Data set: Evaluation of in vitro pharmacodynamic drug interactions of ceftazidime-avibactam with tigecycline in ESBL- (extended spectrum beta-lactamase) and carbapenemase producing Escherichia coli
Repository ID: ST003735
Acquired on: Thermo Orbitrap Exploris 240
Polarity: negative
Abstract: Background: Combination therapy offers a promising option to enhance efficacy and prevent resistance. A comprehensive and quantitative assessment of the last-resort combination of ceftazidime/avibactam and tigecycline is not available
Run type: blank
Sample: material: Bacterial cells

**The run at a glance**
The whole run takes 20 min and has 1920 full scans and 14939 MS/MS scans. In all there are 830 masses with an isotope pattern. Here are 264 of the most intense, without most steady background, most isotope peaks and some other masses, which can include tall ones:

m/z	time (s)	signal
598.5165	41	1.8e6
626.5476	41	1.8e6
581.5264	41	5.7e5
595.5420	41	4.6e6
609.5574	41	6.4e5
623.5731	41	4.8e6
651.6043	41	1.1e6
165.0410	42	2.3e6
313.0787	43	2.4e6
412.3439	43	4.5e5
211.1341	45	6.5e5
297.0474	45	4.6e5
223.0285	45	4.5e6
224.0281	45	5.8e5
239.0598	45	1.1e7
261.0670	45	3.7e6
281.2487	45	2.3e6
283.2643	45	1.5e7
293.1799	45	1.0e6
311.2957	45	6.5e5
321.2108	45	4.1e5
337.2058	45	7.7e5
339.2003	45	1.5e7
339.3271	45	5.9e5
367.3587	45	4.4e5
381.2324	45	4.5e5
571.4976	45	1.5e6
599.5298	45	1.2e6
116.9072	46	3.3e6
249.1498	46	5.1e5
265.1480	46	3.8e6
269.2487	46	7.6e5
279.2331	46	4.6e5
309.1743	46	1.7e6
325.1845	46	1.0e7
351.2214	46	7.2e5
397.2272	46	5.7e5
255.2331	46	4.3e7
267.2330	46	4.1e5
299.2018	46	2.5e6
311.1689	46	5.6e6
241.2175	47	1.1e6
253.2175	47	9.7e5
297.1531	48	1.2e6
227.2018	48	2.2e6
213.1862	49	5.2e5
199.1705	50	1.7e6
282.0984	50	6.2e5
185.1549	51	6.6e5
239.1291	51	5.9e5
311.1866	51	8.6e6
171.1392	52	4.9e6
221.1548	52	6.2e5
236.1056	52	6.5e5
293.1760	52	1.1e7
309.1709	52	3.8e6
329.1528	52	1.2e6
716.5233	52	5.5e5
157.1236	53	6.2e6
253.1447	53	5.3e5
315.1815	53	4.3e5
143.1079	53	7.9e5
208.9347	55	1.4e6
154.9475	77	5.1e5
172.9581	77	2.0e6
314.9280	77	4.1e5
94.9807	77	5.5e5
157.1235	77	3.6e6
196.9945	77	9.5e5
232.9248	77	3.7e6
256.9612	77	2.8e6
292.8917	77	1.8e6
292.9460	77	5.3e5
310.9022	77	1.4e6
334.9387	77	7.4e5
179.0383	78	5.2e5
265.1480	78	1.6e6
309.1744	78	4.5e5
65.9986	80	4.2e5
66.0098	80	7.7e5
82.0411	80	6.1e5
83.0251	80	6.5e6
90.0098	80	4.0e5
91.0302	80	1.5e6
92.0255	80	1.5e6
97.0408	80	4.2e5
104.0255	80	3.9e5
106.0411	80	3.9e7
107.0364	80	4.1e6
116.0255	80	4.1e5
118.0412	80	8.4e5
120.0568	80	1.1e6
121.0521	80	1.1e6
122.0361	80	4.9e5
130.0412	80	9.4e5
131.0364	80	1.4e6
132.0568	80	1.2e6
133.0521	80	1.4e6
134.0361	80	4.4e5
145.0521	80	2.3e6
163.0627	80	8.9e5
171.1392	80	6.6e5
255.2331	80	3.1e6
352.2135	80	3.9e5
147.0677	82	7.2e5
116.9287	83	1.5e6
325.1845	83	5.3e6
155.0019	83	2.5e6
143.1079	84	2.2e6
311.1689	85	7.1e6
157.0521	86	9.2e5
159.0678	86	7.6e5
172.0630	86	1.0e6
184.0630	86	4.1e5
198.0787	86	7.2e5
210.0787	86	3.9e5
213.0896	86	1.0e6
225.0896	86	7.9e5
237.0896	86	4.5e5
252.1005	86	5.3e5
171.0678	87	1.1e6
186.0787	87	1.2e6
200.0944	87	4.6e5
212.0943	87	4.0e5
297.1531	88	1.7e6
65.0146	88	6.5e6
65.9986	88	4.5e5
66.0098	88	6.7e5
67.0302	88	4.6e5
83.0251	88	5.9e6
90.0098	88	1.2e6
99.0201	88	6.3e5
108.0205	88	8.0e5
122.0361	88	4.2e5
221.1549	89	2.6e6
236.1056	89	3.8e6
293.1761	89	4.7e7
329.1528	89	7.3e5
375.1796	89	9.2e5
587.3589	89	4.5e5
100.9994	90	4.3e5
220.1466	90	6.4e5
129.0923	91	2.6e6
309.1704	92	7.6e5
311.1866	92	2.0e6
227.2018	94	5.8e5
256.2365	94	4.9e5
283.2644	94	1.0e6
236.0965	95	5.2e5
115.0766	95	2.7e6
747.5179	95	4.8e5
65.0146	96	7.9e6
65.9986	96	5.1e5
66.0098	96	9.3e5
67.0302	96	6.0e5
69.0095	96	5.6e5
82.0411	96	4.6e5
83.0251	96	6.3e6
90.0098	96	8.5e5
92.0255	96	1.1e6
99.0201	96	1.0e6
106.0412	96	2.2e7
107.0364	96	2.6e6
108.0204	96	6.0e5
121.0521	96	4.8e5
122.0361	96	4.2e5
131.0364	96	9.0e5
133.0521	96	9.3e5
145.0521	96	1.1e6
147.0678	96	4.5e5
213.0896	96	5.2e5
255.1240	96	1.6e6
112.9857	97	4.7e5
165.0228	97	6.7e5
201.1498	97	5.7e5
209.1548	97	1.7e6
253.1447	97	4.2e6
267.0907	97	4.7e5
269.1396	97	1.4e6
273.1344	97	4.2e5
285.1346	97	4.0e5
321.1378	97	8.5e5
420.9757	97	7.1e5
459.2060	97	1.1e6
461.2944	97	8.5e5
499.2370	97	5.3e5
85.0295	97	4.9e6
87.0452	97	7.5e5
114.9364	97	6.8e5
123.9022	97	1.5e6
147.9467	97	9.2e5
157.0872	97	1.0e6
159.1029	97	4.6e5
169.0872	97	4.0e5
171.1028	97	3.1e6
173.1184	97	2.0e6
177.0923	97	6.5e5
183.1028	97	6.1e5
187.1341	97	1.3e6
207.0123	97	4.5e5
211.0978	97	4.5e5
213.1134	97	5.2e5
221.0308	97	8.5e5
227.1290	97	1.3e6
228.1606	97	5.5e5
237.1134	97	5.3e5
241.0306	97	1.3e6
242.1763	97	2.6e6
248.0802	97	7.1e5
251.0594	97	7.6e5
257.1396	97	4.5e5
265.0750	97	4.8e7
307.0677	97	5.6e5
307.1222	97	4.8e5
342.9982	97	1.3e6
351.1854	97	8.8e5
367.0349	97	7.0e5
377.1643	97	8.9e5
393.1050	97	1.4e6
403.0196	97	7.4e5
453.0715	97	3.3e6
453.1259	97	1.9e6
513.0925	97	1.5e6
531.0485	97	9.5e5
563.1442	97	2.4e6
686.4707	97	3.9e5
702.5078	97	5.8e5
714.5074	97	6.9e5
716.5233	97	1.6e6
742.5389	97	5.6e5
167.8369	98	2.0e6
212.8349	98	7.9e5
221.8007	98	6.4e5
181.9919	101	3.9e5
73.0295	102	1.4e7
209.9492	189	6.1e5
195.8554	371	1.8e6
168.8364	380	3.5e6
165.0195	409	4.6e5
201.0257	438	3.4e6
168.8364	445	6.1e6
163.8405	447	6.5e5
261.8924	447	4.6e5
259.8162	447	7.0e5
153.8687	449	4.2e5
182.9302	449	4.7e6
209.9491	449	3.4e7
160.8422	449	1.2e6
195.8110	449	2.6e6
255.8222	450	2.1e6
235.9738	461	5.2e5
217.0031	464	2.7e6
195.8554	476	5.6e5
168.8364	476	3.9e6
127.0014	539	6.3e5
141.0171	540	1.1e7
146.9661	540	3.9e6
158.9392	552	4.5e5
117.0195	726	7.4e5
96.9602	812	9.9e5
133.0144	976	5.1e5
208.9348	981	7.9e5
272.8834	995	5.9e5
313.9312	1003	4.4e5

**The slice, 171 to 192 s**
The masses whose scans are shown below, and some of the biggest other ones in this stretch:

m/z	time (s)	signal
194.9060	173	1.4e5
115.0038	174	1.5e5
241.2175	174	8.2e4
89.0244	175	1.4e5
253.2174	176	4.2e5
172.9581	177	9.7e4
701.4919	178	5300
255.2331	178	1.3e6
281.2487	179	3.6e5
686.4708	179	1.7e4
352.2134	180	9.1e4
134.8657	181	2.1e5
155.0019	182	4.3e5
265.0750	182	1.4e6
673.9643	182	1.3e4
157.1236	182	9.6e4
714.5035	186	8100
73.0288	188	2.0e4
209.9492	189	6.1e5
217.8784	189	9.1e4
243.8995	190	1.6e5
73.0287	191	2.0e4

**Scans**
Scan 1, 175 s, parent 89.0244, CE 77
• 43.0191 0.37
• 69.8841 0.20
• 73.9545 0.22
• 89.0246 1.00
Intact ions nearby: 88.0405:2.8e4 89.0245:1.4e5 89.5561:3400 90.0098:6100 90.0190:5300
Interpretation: Ion formula C3H5O3-; adduct and structure open.

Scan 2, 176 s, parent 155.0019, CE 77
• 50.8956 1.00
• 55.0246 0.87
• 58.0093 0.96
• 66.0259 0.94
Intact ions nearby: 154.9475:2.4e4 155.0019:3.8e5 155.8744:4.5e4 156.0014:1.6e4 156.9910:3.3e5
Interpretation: Best ion formula, uncertain: C3H7O5S-. This ion alone may not settle the call. Much of the strong signal is not assigned to this ion.

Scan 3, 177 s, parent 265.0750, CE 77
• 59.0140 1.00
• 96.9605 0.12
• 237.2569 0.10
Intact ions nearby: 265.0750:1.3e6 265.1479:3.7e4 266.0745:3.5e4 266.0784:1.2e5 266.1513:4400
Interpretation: Ion C10H17O6S-, likely [M-H]- of C10H18O6S; structure open. (p = 0.73).
Peak formulas, by exact mass:
- 96.9605 HO4S-
- 59.0140 C2H3O2-

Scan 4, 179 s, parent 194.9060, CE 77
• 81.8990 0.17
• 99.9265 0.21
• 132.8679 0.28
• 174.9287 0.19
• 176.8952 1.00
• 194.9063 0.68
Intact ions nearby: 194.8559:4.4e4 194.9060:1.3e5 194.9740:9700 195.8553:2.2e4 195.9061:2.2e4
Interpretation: Reads as inorganic or metal-containing ion. (p = 0.65)

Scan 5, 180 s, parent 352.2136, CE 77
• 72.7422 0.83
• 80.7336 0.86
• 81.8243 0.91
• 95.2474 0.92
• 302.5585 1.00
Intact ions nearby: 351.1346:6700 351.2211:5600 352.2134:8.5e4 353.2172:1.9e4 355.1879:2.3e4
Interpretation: Best ion formula, uncertain: C19H30NO5-. A better scan would help confirm this. Much of the strong signal is not assigned to this ion.

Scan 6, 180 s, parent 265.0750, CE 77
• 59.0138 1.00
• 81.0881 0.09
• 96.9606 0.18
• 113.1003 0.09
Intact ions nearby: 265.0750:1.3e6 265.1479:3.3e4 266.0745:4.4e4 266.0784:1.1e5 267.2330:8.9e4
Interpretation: Best ion formula, uncertain: C10H17O6S-. (p = 0.53).
Peak formulas, by exact mass:
- 96.9606 HO4S-
- 59.0138 C2H3O2-

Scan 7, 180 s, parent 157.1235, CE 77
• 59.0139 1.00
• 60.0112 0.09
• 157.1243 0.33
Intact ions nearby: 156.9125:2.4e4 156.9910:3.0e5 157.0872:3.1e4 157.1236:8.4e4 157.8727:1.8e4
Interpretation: Ion C9H17O2-, likely [M-H]- of C9H18O2; structure open. (p = 0.86) The spectrum may be mixed.
Peak formulas, by exact mass:
- 157.1243 C9H17O2- precursor
- 59.0139 C2H3O2- (loss of C7H14)

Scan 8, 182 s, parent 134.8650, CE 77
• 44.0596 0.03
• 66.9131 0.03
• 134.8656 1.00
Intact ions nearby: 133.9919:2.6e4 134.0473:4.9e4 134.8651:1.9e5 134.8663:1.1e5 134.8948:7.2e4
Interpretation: Reads as inorganic or metal-containing ion. A better scan would help confirm this. (p = 0.75) The spectrum may be mixed.

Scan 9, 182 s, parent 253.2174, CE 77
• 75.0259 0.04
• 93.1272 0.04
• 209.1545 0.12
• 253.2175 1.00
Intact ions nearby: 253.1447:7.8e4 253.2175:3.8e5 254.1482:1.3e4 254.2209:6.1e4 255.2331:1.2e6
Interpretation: Ion C16H29O2-, likely [M-H]- of C16H30O2; structure open. (p = 0.73).
Peak formulas, by exact mass:
- 253.2175 C16H29O2- precursor
- 209.1545 C13H21O2- (loss of C3H8)

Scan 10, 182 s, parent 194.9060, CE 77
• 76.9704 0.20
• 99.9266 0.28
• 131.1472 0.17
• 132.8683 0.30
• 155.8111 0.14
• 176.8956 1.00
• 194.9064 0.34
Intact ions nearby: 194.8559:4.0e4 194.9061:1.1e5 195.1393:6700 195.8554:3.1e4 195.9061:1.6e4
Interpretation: Reads as inorganic or metal-containing ion. (p = 0.80)

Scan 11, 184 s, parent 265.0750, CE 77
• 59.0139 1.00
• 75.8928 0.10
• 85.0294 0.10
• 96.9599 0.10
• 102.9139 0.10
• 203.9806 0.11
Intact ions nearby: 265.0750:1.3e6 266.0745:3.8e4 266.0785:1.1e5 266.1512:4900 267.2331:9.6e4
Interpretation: Ion C10H17O6S-, likely [M-H]- of C10H18O6S; structure open. A better scan would help confirm this. (p = 0.74).
Peak formulas, by exact mass:
- 96.9599 HO4S-
- 85.0294 C4H5O2-
- 59.0139 C2H3O2-

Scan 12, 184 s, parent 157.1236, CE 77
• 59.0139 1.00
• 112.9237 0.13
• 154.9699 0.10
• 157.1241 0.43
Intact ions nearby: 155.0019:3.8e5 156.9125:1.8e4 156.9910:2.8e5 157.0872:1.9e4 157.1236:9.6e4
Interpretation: Best ion formula, uncertain: C9H17O2-. (p = 0.89) The spectrum may be mixed.
Peak formulas, by exact mass:
- 157.1241 C9H17O2- precursor
- 59.0139 C2H3O2- (loss of C7H14)
Ranked candidates for C9H18O2 [M-H]-:
- Heptyl acetate, CCCCCCCOC(C)=O: 25%
- other: 75%

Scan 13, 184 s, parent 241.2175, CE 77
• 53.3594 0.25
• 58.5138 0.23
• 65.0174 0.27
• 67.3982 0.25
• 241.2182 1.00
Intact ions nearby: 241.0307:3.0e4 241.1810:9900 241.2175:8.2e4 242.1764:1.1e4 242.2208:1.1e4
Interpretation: Ion formula C15H29O2-; adduct and structure open. A better scan would help confirm this. Much of the strong signal is not assigned to this ion.

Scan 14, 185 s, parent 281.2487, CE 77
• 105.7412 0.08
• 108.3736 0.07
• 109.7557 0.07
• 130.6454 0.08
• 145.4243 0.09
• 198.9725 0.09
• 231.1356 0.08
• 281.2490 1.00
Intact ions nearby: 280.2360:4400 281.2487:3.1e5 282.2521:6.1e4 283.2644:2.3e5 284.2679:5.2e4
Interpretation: Ion formula C18H33O2-; adduct and structure open. A better scan would help confirm this.

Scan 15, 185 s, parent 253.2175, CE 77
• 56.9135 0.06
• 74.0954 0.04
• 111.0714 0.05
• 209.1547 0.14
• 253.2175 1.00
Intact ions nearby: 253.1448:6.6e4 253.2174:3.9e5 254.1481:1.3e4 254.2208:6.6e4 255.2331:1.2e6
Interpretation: Best ion formula, uncertain: C16H29O2-.

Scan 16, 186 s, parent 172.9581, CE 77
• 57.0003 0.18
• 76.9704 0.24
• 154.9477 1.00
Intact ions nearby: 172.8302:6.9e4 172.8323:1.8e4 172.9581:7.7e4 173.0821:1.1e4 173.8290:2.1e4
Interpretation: Best ion formula, uncertain: C2H5O5S2-. (p = 0.80) The spectrum may be mixed.
Peak formulas, by exact mass:
- 154.9477 C2H3O4S2- (loss of H2O)
- 76.9704 CHO2S- (loss of CH4O3S)

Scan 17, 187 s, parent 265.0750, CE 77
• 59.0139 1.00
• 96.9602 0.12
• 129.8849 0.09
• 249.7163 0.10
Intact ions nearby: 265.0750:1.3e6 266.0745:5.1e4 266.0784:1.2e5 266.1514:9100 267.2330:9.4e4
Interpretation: Best ion formula, uncertain: C10H17O6S-. (p = 0.83).
Peak formulas, by exact mass:
- 96.9602 HO4S-
- 59.0139 C2H3O2-

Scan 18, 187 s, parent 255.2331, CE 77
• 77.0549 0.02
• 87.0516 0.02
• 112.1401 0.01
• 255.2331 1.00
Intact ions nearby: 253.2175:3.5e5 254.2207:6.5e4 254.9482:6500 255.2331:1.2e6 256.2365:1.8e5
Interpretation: Ion formula C16H31O2-; adduct and structure open. A better scan would help confirm this.

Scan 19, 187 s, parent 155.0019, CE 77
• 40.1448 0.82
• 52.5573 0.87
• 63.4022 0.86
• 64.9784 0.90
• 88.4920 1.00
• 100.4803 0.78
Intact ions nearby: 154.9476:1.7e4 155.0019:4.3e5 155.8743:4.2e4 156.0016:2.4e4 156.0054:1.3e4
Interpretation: Best ion formula, uncertain: C3H7O5S-. A better scan would help confirm this. Much of the strong signal is not assigned to this ion.

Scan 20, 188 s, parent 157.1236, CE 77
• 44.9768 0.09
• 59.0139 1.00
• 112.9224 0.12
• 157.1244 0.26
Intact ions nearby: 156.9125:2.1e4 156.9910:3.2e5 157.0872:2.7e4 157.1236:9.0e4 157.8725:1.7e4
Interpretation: Best ion formula, uncertain: C9H17O2-. (p = 0.84) The spectrum may be mixed.
Peak formulas, by exact mass:
- 157.1244 C9H17O2- precursor
- 59.0139 C2H3O2- (loss of C7H14)
Ranked candidates for C9H18O2 [M-H]-:
- Heptyl acetate, CCCCCCCOC(C)=O: 25%
- other: 75%

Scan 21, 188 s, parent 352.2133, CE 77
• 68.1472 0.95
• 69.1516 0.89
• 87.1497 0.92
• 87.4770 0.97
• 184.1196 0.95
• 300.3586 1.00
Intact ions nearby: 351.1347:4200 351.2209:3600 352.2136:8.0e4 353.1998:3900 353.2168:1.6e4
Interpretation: Best ion formula, uncertain: C19H30NO5-. A better scan would help confirm this. Much of the strong signal is not assigned to this ion.

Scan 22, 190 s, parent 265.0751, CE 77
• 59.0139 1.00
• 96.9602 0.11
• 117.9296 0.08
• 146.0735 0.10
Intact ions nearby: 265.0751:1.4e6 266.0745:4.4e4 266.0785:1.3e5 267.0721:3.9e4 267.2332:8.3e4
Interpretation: Best ion formula, uncertain: C10H17O6S-. (p = 0.85).
Peak formulas, by exact mass:
- 96.9602 HO4S-
- 59.0139 C2H3O2-

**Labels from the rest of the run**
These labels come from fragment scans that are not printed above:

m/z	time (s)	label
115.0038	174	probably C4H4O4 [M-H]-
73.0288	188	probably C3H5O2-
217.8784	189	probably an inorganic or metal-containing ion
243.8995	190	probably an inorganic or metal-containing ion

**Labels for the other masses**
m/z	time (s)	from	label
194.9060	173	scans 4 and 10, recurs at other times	probably an inorganic or metal-containing ion (perhaps background, or a peak's tail)
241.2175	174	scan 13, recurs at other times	probably C15H29O2- (the spectrum may be mixed) (perhaps background, or a peak's tail)
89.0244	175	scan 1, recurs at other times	probably C3H5O3- (perhaps background, or a peak's tail)
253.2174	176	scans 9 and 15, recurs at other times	probably C16H30O2 [M-H]- (perhaps background, or a peak's tail)
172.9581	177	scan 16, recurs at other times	tentatively C2H5O5S2- (the spectrum may be mixed) (perhaps background, or a peak's tail)
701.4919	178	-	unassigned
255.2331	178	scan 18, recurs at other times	probably C16H31O2- (perhaps background, or a peak's tail)
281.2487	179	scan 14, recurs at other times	probably C18H33O2- (perhaps background, or a peak's tail)
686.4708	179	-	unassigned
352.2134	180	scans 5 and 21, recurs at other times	tentatively C19H30NO5- (the spectrum may be mixed) (perhaps background, or a peak's tail)
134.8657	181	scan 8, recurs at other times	probably an inorganic or metal-containing ion (perhaps background, or a peak's tail)
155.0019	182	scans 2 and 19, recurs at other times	tentatively C3H7O5S- (the spectrum may be mixed) (perhaps background, or a peak's tail)
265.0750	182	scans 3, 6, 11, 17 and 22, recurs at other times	probably C10H18O6S [M-H]- (perhaps background, or a peak's tail)
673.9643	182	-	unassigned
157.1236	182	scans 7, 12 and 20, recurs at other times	probably C9H18O2 [M-H]- (the spectrum may be mixed) (perhaps background, or a peak's tail)
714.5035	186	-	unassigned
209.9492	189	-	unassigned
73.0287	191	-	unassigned